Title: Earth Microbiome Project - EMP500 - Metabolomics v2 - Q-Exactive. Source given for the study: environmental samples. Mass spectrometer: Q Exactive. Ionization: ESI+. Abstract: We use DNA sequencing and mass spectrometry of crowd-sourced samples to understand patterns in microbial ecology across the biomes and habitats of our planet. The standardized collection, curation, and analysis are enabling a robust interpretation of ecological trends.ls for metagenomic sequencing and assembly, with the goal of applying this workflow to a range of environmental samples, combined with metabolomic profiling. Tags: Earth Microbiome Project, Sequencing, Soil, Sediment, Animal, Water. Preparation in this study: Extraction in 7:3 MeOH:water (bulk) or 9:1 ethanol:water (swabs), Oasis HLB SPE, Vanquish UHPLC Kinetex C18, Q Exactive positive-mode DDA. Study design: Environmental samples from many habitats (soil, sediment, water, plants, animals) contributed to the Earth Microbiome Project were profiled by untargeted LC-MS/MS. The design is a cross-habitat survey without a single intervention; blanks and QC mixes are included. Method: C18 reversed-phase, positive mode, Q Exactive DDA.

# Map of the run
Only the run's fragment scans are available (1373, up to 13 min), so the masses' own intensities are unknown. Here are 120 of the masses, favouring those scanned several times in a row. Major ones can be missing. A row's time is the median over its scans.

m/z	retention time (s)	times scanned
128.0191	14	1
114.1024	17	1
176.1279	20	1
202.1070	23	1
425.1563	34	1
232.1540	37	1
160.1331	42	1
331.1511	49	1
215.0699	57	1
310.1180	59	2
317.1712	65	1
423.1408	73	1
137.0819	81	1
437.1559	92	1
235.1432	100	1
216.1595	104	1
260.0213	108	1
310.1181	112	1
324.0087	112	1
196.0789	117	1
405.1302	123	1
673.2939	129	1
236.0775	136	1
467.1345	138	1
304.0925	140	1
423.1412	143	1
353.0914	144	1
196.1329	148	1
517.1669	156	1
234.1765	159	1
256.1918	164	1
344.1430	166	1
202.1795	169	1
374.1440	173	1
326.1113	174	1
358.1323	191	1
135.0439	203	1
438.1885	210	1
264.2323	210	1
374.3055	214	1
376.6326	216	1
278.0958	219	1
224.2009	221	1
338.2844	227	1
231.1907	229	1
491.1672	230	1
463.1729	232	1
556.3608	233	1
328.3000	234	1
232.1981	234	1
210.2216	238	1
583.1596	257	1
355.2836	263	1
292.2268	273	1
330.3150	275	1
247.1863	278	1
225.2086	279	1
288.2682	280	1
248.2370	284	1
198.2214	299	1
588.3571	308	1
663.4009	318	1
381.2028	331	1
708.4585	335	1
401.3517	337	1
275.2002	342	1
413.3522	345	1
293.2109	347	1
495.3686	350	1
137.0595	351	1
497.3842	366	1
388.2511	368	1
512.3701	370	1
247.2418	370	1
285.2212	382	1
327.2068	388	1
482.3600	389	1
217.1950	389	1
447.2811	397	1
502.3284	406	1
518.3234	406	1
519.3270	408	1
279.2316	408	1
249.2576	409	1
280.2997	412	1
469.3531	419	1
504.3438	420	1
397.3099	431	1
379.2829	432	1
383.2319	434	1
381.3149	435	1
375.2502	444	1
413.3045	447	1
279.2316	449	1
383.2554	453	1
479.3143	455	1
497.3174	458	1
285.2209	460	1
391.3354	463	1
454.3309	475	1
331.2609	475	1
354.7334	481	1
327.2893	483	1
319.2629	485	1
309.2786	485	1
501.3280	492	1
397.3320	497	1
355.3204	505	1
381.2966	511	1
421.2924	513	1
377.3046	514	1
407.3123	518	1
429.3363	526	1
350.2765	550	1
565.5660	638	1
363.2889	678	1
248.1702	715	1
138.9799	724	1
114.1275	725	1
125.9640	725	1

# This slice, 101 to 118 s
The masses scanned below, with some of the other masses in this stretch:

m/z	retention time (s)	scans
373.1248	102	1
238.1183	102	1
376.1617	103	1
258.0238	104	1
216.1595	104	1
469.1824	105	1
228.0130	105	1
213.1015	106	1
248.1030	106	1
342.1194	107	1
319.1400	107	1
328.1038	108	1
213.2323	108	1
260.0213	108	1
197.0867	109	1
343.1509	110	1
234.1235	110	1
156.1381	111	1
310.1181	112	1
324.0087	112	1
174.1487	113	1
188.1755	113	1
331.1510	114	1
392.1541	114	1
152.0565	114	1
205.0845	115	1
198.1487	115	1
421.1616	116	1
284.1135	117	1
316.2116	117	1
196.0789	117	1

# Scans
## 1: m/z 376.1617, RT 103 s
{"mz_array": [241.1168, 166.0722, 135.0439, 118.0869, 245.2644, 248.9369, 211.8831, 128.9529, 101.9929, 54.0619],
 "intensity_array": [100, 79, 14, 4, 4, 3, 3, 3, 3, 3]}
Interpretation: Ranked ion formulas (unconfirmed): C17H22N5O5+, score 0.35. Fragments with one fitting formula: 166.0722 C6H8N5O+.

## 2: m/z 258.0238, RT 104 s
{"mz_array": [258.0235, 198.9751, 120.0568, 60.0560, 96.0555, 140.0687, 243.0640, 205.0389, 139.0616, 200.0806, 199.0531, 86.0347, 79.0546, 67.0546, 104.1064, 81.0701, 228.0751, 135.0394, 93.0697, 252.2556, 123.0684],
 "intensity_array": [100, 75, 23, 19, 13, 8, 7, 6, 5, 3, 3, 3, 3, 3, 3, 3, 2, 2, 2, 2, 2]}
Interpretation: Ranked ion formulas (unconfirmed): C9H8NO8+, score 0.21.

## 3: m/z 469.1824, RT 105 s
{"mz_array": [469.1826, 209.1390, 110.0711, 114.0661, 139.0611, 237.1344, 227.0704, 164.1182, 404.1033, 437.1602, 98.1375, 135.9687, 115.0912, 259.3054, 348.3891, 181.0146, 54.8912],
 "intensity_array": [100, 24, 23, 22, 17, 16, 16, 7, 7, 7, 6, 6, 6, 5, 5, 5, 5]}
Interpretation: Ranked ion formulas (unconfirmed): C22H25N6O6+, score 0.08. Fragments with one fitting formula: 164.1182 C9H14N3+, 139.0611 C5H7N4O+, 114.0661 C4H8N3O+, 110.0711 C5H8N3+. Often a marker: 110.0711 (histidine immonium); isomers are possible.

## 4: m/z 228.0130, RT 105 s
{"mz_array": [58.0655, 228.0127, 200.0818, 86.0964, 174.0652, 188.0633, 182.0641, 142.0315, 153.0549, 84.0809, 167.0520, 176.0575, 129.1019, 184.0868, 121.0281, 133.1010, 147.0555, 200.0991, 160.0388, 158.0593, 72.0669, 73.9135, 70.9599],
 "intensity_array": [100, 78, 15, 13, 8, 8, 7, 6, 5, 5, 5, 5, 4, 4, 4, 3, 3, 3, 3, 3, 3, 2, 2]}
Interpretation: Unknown.

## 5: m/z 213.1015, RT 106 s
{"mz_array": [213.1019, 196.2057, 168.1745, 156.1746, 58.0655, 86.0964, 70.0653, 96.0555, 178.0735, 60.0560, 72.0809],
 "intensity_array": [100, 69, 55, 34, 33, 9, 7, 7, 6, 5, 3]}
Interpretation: Fragments with one fitting formula: 86.0964 C5H12N+, 70.0653 C4H8N+, 58.0655 C3H8N+.

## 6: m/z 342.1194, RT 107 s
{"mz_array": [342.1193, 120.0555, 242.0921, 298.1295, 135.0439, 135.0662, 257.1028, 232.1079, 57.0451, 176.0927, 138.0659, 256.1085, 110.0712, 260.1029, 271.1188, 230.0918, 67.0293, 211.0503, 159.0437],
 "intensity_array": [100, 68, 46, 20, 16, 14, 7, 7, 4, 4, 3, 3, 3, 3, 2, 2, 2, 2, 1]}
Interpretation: Tentatively CNC1=NC(=Nc2nc(Cc3ccc4c(c3)OCO4)cn2C)C(=O)O1 (C16H15N5O4, [M+H]+). Confidence 0.54. Class: Carboxylic acids and derivatives.
Ranked candidates for C16H15N5O4 [M+H]+:
CNC1=NC(=Nc2nc(Cc3ccc4c(c3)OCO4)cn2C)C(=O)O1: 54%
clathridine A, CN1C(=O)N=C(Nc2nc(Cc3ccc4c(c3)OCO4)cn2C)C1=O: 11%
other: 35%

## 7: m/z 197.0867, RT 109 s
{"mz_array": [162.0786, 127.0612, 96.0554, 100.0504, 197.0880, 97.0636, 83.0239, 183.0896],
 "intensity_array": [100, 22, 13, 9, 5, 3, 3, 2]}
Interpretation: Fragments with one fitting formula: 96.0554 C4H6N3+.

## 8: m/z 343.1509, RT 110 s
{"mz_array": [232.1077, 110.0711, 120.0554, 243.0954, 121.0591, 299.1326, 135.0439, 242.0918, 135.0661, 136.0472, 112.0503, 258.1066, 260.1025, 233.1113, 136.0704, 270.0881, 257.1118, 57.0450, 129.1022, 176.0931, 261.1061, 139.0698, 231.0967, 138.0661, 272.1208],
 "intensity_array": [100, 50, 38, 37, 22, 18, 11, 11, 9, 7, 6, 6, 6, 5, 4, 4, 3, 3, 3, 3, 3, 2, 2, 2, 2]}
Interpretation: Ranked ion formulas (unconfirmed): C16H19N6O3+, score 0.20. Fragments with one fitting formula: 135.0661 C6H7N4+, 120.0554 C6H6N3+, 112.0503 C4H6N3O+, 110.0711 C5H8N3+. Often a marker: 110.0711 (histidine immonium); isomers are possible.

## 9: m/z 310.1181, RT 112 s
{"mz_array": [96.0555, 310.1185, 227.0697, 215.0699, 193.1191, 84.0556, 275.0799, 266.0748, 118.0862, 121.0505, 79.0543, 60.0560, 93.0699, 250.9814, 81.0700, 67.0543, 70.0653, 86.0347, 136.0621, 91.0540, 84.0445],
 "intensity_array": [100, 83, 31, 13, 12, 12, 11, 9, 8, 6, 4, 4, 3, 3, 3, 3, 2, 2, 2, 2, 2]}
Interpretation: Ranked ion formulas (unconfirmed): C17H16N3O3+, score 0.41. Precursor loses H2O + NH3 to 275.0799. Fragments with one fitting formula: 121.0505 C5H5N4+, 118.0862 C5H12NO2+, 96.0555 C4H6N3+, 84.0556 C3H6N3+.

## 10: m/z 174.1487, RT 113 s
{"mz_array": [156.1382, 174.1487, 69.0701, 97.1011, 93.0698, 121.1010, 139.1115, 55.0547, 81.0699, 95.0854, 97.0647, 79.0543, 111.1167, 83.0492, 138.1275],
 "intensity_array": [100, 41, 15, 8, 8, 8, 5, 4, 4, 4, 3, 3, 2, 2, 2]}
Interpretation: Tentatively 9-aminononanoic acid, NCCCCCCCCC(=O)O (C9H19NO2, [M+H]+). Confidence 0.68.
Ranked candidates for C9H19NO2 [M+H]+:
9-aminononanoic acid, NCCCCCCCCC(=O)O: 68%
other: 32%

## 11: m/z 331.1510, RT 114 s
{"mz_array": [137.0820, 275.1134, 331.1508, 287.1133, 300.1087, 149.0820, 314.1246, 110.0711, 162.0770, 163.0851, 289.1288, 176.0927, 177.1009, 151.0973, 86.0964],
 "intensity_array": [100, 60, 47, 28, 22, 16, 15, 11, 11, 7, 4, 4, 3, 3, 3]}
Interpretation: Best ion formula, uncertain: C15H19N6O3+. Confidence 0.76.

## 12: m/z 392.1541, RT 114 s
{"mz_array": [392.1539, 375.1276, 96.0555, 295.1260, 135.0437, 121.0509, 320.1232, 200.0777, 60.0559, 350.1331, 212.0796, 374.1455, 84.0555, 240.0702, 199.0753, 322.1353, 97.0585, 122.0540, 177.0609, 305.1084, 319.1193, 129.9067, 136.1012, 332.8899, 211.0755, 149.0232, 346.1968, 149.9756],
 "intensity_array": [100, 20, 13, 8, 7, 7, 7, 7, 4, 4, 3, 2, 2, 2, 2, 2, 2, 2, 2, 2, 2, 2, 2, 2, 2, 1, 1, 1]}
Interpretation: Ranked ion formulas (unconfirmed): C15H23N5NaO6+, score 0.16. Precursor loses NH3 to 375.1276. Fragments with one fitting formula: 121.0509 C5H5N4+, 96.0555 C4H6N3+, 84.0555 C3H6N3+.

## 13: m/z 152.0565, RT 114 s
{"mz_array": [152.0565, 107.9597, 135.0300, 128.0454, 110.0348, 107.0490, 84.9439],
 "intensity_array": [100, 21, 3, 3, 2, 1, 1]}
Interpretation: Composition C5H6N5O+; not identified further.

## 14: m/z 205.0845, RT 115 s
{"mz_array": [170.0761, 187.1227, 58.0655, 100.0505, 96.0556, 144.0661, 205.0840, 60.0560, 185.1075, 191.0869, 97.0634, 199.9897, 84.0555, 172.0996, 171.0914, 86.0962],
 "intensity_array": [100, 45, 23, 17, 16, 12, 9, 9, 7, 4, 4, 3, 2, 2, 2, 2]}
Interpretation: Fragments with one fitting formula: 100.0505 C3H6N3O+, 96.0556 C4H6N3+, 58.0655 C3H8N+.

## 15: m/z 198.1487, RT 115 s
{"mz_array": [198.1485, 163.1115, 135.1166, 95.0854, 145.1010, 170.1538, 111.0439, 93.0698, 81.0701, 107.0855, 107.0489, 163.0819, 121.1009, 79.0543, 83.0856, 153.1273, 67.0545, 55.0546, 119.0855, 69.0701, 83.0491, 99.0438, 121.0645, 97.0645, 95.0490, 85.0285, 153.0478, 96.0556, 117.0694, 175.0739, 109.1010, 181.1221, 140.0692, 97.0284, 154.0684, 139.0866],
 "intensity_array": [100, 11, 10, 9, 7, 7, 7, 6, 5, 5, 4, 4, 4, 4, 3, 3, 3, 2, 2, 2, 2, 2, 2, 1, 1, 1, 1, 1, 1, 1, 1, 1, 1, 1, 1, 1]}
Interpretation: Composition C11H20NO2+; not identified further. Confidence 1.00.

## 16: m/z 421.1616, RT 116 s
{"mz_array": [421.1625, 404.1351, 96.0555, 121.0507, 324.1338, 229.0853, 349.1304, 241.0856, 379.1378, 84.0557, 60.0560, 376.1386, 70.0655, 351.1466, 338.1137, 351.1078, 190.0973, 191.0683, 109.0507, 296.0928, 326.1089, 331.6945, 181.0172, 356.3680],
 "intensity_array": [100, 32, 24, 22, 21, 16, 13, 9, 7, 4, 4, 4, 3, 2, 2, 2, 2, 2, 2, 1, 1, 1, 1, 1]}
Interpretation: Best ion formula, uncertain: C21H21N6O4+. Confidence 0.59.

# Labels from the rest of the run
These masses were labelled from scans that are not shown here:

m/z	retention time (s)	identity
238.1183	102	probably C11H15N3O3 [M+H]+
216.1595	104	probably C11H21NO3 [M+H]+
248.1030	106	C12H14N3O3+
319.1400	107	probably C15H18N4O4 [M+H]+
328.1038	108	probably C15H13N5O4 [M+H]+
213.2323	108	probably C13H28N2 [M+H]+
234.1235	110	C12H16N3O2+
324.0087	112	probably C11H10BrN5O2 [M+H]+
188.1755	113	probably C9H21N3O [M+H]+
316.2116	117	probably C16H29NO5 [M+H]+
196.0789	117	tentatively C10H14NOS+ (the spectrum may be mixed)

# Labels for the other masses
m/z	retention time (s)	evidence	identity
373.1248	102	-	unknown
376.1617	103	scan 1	unknown
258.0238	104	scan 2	unknown
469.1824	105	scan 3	unknown
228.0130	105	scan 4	unknown
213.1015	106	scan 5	unknown
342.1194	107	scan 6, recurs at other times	tentatively CNC1=NC(=Nc2nc(Cc3ccc4c(c3)OCO4)cn2C)C(=O)O1, C16H15N5O4 [M+H]+ (perhaps background, or a peak's tail)
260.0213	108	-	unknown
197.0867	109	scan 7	unknown
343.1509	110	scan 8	unknown
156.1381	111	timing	probably [M+H-H2O]+ of the molecule that gives 174.1487 (tentatively 9-aminononanoic acid)
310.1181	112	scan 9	unknown
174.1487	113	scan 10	tentatively 9-aminononanoic acid, C9H19NO2 [M+H]+
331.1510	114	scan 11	tentatively C15H19N6O3+
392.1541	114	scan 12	unknown
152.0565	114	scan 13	probably C5H6N5O+
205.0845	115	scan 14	unknown
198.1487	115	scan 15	C11H20NO2+
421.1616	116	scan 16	tentatively C21H21N6O4+
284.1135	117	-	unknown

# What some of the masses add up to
- At 113 s, 2 masses probably come from one molecule, tentatively 9-aminononanoic acid (C9H19NO2): 174.1487 [M+H]+ and 156.1381 [M+H-H2O]+.